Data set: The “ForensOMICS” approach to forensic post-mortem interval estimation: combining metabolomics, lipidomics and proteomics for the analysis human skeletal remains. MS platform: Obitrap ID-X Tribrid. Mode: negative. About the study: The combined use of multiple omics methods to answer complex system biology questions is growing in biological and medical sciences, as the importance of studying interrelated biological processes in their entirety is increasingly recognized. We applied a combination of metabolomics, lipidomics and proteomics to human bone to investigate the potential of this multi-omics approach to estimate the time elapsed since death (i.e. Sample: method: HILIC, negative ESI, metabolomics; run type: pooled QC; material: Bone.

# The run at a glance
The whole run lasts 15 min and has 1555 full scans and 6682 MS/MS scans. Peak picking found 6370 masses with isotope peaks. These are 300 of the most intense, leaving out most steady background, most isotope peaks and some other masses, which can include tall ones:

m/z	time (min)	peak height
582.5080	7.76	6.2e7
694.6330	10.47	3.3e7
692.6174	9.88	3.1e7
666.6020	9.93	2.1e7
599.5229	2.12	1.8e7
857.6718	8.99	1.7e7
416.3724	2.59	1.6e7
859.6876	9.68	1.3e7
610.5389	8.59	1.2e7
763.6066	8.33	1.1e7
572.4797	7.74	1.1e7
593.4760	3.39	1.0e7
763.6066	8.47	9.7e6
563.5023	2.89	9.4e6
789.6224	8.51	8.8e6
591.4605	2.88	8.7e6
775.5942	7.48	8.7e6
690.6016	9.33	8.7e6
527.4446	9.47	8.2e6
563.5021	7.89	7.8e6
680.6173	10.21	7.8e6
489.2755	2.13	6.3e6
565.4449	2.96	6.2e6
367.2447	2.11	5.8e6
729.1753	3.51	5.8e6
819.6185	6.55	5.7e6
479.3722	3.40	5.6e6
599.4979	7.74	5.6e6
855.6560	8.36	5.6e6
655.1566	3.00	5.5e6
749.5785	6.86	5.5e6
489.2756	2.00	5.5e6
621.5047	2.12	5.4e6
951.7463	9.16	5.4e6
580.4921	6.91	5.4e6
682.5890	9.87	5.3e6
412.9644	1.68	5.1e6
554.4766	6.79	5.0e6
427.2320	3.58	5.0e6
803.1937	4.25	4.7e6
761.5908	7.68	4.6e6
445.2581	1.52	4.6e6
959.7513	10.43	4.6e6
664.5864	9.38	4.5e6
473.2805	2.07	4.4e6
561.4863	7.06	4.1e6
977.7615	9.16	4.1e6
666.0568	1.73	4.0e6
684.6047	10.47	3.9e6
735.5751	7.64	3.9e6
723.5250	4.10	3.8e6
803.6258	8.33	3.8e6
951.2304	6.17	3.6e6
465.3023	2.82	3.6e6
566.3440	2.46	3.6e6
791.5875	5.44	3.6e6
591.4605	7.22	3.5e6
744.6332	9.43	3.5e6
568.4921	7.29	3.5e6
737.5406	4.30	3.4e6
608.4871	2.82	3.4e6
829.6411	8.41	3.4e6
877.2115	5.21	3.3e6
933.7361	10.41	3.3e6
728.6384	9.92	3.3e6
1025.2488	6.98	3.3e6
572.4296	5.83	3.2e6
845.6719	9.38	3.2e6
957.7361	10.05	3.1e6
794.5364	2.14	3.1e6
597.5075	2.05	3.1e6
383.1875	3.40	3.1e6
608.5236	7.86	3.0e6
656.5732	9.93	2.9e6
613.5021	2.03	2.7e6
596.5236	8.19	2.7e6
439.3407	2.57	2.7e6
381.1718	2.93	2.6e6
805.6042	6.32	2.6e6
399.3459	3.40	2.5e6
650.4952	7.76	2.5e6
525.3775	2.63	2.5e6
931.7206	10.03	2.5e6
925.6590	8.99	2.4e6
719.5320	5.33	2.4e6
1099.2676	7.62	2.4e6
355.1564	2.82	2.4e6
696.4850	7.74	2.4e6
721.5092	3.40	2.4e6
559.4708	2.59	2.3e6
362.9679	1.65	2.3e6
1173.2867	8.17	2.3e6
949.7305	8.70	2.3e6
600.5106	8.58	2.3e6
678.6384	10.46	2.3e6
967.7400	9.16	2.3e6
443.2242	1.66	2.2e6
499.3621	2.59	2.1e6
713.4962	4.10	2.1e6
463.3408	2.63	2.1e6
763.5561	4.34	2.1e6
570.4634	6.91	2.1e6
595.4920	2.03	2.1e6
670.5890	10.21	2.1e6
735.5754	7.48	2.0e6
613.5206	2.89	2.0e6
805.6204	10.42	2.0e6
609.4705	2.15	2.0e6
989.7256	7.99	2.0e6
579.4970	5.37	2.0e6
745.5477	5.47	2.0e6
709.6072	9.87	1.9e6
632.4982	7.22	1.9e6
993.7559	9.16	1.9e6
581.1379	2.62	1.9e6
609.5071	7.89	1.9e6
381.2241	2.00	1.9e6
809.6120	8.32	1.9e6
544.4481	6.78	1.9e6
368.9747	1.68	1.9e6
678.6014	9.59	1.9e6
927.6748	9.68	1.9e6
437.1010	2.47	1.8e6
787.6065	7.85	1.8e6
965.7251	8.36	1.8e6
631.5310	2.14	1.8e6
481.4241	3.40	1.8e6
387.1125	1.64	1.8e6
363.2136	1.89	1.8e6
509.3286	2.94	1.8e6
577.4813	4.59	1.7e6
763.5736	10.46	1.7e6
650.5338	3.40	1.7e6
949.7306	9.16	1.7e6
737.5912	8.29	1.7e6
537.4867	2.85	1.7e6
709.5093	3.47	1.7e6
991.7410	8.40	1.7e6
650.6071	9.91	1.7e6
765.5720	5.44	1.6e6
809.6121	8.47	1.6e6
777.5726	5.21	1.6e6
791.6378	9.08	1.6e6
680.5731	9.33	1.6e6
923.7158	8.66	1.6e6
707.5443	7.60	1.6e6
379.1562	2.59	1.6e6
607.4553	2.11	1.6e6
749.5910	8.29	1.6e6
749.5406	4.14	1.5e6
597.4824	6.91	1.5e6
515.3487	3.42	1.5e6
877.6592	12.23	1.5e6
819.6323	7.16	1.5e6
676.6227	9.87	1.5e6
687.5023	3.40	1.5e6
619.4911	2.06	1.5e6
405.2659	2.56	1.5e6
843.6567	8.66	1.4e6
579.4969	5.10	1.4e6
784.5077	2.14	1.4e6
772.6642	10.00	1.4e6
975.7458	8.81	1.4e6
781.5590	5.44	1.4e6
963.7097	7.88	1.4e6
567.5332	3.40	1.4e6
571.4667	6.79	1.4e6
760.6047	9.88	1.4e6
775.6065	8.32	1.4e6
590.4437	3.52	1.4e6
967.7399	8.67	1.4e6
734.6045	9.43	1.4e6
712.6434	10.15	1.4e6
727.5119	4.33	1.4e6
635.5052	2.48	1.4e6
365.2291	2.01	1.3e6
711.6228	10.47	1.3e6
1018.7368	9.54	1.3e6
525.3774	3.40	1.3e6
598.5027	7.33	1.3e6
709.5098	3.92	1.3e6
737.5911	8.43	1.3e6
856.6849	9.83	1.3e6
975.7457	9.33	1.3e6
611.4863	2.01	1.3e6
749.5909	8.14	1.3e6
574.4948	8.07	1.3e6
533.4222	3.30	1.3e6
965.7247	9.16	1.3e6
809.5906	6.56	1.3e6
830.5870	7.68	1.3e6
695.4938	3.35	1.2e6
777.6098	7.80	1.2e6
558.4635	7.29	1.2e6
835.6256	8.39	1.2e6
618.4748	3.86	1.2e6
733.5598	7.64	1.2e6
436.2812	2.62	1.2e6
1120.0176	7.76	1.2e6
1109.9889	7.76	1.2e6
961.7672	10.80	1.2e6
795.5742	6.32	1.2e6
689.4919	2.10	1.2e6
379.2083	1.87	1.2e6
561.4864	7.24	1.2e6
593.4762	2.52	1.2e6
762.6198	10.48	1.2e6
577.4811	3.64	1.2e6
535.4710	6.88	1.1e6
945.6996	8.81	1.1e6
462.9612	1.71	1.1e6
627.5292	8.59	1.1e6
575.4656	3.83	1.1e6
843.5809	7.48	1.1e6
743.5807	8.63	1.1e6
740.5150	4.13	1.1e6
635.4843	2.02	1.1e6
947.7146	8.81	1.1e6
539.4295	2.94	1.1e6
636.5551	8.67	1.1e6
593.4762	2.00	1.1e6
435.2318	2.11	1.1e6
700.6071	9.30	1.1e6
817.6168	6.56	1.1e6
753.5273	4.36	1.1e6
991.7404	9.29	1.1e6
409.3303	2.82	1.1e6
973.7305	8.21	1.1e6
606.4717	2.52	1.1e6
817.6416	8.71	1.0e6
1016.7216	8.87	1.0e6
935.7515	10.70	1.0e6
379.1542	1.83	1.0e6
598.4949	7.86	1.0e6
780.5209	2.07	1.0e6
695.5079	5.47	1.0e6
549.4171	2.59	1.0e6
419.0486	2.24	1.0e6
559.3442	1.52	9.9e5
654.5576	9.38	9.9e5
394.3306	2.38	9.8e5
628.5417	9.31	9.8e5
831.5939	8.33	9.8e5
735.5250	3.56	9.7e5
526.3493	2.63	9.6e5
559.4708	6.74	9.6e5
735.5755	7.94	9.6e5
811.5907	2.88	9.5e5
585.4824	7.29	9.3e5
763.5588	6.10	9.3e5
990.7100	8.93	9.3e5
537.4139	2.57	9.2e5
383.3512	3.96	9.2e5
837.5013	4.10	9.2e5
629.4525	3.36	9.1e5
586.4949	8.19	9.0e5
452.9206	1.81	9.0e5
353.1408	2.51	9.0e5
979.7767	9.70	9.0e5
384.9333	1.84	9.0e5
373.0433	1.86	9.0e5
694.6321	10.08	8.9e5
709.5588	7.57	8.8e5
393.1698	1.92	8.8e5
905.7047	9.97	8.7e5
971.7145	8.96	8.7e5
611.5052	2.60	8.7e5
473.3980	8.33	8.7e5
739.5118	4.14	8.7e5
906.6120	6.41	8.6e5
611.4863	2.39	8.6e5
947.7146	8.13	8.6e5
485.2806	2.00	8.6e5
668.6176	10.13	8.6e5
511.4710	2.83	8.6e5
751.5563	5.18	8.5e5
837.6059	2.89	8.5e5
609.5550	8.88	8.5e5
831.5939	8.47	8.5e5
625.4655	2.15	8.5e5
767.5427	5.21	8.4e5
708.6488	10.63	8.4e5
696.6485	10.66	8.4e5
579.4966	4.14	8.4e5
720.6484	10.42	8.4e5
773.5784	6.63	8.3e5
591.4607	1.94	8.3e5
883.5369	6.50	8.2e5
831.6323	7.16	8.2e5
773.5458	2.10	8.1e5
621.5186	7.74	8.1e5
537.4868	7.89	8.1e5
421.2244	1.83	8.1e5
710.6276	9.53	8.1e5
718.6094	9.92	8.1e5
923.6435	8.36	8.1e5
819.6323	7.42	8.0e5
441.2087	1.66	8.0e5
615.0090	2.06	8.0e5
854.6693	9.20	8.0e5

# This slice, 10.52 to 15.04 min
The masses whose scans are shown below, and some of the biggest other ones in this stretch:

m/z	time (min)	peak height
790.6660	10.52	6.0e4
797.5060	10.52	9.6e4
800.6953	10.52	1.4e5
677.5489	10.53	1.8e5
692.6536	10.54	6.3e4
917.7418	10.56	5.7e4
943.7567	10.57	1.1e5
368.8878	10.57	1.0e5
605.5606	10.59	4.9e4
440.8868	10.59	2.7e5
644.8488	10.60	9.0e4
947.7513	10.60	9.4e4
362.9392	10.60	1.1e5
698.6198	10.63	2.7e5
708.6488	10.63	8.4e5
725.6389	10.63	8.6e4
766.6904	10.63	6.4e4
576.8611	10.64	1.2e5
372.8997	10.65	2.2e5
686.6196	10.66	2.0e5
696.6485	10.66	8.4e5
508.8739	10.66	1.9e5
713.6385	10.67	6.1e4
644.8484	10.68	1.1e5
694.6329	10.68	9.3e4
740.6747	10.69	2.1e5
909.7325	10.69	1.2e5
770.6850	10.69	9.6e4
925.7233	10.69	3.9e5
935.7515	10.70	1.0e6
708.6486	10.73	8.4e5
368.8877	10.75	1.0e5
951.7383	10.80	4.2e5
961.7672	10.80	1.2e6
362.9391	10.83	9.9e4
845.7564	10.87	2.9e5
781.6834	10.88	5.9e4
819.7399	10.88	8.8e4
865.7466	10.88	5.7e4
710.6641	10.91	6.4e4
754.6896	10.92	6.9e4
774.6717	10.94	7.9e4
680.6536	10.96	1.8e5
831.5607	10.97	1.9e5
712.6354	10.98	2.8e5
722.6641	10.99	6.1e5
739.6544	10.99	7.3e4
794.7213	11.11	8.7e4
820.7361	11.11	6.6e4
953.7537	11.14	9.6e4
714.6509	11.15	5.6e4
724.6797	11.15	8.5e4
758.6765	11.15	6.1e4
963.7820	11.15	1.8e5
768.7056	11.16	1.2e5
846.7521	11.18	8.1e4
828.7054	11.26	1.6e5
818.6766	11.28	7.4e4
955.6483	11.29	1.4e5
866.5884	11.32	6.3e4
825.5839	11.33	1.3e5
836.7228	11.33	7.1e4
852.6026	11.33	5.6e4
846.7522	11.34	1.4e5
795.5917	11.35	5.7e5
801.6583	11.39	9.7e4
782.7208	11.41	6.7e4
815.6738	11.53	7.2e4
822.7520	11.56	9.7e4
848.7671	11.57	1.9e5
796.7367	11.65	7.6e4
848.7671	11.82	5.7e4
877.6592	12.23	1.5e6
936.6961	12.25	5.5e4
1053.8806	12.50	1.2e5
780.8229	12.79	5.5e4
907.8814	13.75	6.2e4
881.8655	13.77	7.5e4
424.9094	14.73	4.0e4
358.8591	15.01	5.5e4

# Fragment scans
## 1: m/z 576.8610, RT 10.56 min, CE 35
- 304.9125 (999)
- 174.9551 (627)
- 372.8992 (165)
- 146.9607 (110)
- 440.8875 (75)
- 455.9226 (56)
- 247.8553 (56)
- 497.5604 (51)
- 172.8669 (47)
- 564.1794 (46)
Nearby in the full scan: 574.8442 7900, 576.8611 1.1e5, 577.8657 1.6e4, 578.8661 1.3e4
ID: Reads as inorganic or metal-containing ion.

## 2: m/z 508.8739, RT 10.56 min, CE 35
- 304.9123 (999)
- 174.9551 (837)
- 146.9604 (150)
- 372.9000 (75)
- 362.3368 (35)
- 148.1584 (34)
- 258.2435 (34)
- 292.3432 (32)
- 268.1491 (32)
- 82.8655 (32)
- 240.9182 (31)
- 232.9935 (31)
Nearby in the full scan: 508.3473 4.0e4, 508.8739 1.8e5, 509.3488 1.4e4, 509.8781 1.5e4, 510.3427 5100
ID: Reads as inorganic or metal-containing ion.

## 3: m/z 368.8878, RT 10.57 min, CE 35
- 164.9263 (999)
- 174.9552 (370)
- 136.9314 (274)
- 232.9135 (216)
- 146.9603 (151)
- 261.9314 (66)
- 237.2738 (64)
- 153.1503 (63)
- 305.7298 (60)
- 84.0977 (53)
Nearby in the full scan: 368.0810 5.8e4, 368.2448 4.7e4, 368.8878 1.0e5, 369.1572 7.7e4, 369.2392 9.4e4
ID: Reads as inorganic or metal-containing ion. The spectrum may be mixed.

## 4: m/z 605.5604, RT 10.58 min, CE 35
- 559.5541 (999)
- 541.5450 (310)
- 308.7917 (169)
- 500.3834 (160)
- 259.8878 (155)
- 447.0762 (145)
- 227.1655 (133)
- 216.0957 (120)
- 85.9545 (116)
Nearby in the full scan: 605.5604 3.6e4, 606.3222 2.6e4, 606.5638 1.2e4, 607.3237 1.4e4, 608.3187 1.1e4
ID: Reads as inorganic or metal-containing ion.

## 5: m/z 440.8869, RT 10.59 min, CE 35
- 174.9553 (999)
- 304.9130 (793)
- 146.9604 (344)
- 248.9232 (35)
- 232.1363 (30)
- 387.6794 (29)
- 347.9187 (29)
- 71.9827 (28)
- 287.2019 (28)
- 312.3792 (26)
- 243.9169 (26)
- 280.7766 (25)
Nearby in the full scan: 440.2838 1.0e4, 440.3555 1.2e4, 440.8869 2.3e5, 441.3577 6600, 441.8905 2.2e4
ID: Reads as inorganic or metal-containing ion. A better scan would help confirm this.

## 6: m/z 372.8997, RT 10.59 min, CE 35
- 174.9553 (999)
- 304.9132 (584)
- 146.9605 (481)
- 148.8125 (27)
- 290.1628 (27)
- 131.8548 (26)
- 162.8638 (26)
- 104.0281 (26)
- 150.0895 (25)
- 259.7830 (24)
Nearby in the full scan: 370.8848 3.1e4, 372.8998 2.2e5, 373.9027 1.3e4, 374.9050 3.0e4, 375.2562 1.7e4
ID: Reads as inorganic or metal-containing ion.

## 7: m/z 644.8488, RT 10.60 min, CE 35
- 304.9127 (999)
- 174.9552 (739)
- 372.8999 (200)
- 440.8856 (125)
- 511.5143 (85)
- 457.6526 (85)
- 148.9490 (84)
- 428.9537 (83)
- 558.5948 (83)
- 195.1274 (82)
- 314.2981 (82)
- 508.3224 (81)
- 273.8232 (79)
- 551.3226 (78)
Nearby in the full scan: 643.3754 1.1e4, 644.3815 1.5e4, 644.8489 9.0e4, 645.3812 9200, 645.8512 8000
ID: Reads as inorganic or metal-containing ion.

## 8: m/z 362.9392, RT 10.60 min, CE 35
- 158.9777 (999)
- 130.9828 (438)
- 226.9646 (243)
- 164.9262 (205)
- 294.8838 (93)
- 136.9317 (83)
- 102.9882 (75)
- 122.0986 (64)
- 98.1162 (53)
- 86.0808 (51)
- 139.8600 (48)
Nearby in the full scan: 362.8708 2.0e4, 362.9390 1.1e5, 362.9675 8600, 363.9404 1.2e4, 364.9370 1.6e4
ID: Reads as inorganic or metal-containing ion.

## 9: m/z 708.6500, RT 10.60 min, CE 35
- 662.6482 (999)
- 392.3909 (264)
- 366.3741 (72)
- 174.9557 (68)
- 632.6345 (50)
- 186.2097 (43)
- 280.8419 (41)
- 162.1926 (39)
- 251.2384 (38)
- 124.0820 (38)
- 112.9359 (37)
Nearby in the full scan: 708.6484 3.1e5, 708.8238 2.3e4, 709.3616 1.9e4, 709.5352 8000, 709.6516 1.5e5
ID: Ion formula C44H86NO5-; adduct and structure open. Likely class: Sphingolipids.
Annotated peaks:
662.6482 C43H84NO3-
632.6345 C42H82NO2-
392.3909 C26H50NO-
366.3741 C24H48NO-

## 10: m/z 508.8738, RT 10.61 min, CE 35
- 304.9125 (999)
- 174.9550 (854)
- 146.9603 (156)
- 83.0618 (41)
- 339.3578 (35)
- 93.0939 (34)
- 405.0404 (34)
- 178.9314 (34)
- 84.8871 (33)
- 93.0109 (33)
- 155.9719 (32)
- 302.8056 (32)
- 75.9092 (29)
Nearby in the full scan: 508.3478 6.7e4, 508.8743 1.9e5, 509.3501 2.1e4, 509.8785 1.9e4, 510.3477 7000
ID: Reads as inorganic or metal-containing ion.

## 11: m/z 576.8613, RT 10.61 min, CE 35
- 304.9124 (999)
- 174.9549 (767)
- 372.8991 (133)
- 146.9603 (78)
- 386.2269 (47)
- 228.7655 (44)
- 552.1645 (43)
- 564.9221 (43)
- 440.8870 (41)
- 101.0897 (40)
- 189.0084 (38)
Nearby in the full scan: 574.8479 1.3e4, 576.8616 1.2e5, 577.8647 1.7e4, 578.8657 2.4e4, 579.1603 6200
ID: Reads as inorganic or metal-containing ion.

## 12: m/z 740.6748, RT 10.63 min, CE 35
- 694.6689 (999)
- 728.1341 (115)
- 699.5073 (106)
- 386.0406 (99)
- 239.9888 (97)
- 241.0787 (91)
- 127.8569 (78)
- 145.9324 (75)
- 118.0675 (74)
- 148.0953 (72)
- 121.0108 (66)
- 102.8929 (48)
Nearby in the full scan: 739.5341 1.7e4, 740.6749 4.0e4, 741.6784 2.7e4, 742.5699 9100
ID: Ion formula probably C45H90NO6-. Likely class: Sphingolipids.
Annotated peaks:
694.6689 C44H88NO4-

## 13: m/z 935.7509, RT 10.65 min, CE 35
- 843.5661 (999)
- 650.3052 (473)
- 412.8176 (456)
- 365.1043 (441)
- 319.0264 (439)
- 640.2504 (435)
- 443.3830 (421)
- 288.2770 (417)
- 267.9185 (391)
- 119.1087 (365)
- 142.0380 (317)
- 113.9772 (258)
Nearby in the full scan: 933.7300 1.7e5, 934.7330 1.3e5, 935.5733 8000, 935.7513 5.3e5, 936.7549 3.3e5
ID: Ion formula probably C56H103O10-. This ion alone may not settle the call. Some main peaks are unassigned, so the spectrum may be mixed.

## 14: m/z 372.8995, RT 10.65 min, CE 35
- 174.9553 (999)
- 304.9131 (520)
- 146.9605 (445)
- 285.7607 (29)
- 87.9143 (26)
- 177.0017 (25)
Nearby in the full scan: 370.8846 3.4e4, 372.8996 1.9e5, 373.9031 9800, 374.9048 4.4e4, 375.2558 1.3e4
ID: Reads as inorganic or metal-containing ion.

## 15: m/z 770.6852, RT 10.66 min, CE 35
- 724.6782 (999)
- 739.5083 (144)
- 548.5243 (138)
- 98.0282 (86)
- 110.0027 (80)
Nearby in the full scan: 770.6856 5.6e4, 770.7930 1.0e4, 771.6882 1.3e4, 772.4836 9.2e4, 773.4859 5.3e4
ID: Ion formula probably C46H92NO7-. Likely class: Sphingolipids.
Annotated peaks:
724.6782 C45H90NO5-

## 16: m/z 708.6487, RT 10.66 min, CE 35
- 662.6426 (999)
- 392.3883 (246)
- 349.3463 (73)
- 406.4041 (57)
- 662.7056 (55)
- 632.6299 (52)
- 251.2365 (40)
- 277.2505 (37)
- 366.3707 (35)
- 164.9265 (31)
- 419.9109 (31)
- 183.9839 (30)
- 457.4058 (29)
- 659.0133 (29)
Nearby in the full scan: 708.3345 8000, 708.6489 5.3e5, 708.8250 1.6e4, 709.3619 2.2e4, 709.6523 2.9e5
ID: Ion formula C44H86NO5-; adduct and structure open. Likely class: Sphingolipids.
Annotated peaks:
662.6426 C43H84NO3-
632.6299 C42H82NO2-
406.4041 C27H52NO-
392.3883 C26H50NO-
349.3463 C24H45O-
251.2365 C17H31O-

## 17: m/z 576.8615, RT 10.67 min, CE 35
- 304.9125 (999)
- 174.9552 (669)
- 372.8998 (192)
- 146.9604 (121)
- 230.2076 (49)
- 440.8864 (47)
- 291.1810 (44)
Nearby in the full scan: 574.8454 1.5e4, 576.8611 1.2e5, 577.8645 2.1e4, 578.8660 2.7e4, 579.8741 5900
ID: Reads as inorganic or metal-containing ion.

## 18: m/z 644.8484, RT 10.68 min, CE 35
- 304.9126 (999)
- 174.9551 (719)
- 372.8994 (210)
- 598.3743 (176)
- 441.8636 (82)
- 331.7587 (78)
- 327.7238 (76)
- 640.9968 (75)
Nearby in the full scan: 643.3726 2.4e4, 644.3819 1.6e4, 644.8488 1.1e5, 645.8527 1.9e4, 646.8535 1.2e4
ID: Reads as inorganic or metal-containing ion.

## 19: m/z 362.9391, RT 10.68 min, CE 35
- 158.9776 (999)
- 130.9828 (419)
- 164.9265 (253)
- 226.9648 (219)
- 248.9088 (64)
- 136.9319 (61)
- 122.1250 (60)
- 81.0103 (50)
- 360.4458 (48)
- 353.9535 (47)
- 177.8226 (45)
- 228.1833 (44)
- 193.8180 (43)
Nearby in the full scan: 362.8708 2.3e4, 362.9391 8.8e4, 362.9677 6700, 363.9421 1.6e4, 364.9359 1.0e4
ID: Reads as inorganic or metal-containing ion.

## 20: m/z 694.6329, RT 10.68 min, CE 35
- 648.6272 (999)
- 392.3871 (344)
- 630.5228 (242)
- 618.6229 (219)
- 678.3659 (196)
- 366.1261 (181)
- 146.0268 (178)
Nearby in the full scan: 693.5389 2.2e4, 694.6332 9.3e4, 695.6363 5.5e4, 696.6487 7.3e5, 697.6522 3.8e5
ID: Ion formula C43H84NO5-; adduct and structure open.
Annotated peaks:
648.6272 C42H82NO3-
618.6229 C41H80NO2-
392.3871 C26H50NO-

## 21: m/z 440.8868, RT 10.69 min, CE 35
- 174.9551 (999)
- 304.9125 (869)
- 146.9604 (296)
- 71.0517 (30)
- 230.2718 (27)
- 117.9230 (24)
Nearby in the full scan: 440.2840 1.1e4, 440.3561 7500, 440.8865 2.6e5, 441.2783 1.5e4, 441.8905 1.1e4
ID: Reads as inorganic or metal-containing ion. A better scan would help confirm this.

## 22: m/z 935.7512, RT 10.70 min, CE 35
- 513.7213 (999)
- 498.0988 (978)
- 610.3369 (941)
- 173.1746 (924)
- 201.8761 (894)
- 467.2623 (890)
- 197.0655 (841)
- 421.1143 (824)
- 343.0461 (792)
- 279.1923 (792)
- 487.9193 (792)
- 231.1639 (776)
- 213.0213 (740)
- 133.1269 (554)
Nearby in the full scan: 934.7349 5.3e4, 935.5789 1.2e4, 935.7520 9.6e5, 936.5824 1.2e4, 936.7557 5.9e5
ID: Ion formula probably C56H103O10-. This ion alone may not settle the call. Some main peaks are unassigned, so the spectrum may be mixed.

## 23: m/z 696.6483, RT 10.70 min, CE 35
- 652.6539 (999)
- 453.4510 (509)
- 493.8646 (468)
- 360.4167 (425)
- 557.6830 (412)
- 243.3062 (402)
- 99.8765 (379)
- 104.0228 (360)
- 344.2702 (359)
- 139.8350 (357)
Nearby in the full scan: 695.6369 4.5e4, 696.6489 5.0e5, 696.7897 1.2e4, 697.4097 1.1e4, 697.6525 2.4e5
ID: Ion formula probably C43H86NO5-. A better scan would help confirm this. Some main peaks are unassigned, so the spectrum may be mixed.

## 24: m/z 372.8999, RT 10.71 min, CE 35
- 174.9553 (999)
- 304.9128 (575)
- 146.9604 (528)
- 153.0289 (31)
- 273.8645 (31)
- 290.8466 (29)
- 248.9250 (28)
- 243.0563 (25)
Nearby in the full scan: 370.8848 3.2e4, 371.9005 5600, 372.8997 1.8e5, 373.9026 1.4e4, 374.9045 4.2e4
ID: Reads as inorganic or metal-containing ion.

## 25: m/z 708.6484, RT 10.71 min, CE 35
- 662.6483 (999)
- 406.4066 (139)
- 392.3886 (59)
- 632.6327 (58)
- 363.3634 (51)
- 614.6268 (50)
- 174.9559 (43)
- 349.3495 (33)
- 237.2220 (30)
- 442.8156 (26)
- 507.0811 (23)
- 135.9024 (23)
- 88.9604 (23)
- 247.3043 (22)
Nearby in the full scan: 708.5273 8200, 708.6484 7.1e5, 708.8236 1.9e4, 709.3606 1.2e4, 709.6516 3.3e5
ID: Ion formula C44H86NO5-; adduct and structure open.
Annotated peaks:
662.6483 C43H84NO3-
632.6327 C42H82NO2-
614.6268 C42H80NO-
406.4066 C27H52NO-
392.3886 C26H50NO-
363.3634 C25H47O-

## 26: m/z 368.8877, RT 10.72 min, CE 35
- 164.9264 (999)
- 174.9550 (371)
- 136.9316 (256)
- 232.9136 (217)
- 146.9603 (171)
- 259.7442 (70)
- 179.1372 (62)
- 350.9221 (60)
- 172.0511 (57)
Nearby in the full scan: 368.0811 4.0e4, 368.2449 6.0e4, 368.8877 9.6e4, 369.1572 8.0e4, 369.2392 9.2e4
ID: Reads as inorganic or metal-containing ion. The spectrum may be mixed.

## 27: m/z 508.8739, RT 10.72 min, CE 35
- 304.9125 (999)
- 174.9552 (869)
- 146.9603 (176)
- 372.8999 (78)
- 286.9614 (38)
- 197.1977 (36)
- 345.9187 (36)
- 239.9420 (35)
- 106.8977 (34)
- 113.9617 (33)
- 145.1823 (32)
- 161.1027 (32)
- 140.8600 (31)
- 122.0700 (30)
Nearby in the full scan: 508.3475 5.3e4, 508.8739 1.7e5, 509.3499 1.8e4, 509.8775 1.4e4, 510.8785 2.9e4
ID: Reads as inorganic or metal-containing ion.

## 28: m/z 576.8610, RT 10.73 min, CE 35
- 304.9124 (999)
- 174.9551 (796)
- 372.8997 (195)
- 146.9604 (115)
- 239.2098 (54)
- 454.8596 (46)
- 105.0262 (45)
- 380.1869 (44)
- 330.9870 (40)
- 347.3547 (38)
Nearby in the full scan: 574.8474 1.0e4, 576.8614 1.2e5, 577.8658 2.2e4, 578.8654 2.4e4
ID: Reads as inorganic or metal-containing ion.

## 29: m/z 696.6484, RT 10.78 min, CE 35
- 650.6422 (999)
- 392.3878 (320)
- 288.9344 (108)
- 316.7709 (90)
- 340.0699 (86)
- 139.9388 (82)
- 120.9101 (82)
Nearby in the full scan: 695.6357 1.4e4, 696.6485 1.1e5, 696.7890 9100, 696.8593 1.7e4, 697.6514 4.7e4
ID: Ion formula C43H86NO5-; adduct and structure open. Likely class: Sphingolipids.
Annotated peaks:
650.6422 C42H84NO3-
392.3878 C26H50NO-

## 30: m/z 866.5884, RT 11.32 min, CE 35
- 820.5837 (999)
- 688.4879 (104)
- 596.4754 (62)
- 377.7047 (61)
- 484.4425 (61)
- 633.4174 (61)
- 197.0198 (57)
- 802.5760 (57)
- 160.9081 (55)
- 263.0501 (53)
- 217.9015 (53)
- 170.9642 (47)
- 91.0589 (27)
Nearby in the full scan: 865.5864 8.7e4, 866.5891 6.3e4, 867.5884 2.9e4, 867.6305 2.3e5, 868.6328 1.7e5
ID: Ion formula probably C48H85NO10P-. A better scan would help confirm this.
Annotated peaks:
820.5837 C47H83NO8P-
802.5760 C47H81NO7P-
688.4879 C37H71NO8P-
633.4174 C33H62O9P-
197.0198 C5H10O6P-

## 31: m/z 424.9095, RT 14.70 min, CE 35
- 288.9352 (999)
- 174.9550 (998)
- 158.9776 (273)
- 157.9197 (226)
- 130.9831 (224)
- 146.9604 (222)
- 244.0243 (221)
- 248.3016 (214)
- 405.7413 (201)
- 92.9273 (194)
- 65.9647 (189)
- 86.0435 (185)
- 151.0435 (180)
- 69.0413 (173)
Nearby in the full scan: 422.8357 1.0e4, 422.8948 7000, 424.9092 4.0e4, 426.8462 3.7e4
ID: Reads as inorganic or metal-containing ion.

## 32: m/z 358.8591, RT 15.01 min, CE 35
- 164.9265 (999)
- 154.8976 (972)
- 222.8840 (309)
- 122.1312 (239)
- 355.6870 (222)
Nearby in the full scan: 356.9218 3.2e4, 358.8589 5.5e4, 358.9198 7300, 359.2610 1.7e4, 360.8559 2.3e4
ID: Reads as inorganic or metal-containing ion.

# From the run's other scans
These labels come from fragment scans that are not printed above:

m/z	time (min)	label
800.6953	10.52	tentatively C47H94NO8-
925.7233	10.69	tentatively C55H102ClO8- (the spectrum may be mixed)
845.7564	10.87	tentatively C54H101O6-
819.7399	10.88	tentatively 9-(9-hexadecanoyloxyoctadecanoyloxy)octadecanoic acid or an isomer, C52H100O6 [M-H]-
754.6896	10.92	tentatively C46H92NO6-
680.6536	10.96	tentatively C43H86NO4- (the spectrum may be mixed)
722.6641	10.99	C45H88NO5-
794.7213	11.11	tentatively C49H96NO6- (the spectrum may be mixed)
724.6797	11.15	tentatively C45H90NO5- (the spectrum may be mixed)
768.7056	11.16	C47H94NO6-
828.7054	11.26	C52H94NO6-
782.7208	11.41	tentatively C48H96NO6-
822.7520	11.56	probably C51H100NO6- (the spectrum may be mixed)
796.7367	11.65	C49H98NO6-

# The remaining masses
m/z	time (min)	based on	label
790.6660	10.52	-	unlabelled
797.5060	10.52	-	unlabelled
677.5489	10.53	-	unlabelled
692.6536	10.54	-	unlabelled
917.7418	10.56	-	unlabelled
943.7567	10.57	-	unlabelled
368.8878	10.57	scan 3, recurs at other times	probably an inorganic or metal-containing ion (perhaps background, or a peak's tail)
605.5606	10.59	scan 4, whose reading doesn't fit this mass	unlabelled
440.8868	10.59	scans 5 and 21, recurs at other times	probably an inorganic or metal-containing ion (perhaps background, or a peak's tail)
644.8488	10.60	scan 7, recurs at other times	probably an inorganic or metal-containing ion (perhaps background, or a peak's tail)
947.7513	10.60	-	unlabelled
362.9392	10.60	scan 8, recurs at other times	probably an inorganic or metal-containing ion (perhaps background, or a peak's tail)
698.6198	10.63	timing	probably [M+Cl]- of the molecule that gives 708.6488 (C43H85NO3)
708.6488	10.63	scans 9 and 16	C44H86NO5-, which with 698.6198 and 725.6389 fits [M+HCOO]- of C43H85NO3
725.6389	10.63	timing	probably [M+NO3]- of the molecule that gives 708.6488 (C43H85NO3)
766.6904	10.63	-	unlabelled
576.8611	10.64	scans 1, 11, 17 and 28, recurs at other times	probably an inorganic or metal-containing ion (perhaps background, or a peak's tail)
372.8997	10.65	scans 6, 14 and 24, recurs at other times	probably an inorganic or metal-containing ion (perhaps background, or a peak's tail)
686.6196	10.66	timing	probably [M+Cl]- of the molecule that gives 696.6485 (tentatively C42H85NO3)
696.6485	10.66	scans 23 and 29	tentatively C43H86NO5- (the spectrum may be mixed), which with 686.6196 and 713.6385 fits [M+HCOO]- of C42H85NO3
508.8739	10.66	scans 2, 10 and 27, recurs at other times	probably an inorganic or metal-containing ion (perhaps background, or a peak's tail)
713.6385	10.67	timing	probably [M+NO3]- of the molecule that gives 696.6485 (tentatively C42H85NO3)
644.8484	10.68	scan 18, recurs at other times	probably an inorganic or metal-containing ion (perhaps background, or a peak's tail)
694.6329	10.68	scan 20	C43H84NO5-
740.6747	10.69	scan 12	tentatively C45H90NO6-
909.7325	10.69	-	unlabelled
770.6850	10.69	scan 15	tentatively C46H92NO7-
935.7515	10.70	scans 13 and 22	tentatively C56H103O10- (the spectrum may be mixed)
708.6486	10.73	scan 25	C44H86NO5-
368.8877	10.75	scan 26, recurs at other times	probably an inorganic or metal-containing ion (perhaps background, or a peak's tail)
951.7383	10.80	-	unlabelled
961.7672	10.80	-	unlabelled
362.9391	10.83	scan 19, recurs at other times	probably an inorganic or metal-containing ion (perhaps background, or a peak's tail)
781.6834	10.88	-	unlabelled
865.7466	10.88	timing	probably [M+HCOO]- of the molecule that gives 819.7399 (C52H100O6)
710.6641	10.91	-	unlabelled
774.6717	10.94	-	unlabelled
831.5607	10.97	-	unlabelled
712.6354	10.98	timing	probably [M+Cl]- of the molecule that gives 722.6641 (C44H87NO3)
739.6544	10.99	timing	probably [M+NO3]- of the molecule that gives 722.6641 (C44H87NO3)
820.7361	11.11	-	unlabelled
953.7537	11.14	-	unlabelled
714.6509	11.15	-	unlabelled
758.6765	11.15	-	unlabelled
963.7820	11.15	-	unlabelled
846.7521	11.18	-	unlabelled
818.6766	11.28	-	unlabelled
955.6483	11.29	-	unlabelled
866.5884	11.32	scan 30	tentatively C48H85NO10P-
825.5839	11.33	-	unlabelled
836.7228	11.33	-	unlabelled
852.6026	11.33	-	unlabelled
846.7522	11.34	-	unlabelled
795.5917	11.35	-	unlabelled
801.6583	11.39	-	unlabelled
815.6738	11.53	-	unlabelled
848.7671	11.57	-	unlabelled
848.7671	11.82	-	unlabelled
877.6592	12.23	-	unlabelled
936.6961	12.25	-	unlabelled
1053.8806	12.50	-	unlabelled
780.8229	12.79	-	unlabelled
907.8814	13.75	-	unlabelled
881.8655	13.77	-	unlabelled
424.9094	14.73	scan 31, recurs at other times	probably an inorganic or metal-containing ion (perhaps background, or a peak's tail)
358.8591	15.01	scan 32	probably an inorganic or metal-containing ion

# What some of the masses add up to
- At 10.63 min, 3 masses probably come from one molecule, C43H85NO3: 708.6488 [M+HCOO]-, 698.6198 [M+Cl]- and 725.6389 [M+NO3]-.
- At 10.66 min, 3 masses probably come from one molecule, C42H85NO3: 696.6485 [M+HCOO]-, 686.6196 [M+Cl]- and 713.6385 [M+NO3]-.
- At 10.88 min, 2 masses probably come from one molecule, tentatively 9-(9-hexadecanoyloxyoctadecanoyloxy)octadecanoic acid or an isomer (C52H100O6): 819.7399 [M-H]- and 865.7466 [M+HCOO]-.
- At 10.99 min, 3 masses probably come from one molecule, C44H87NO3: 722.6641 [M+HCOO]-, 712.6354 [M+Cl]- and 739.6544 [M+NO3]-.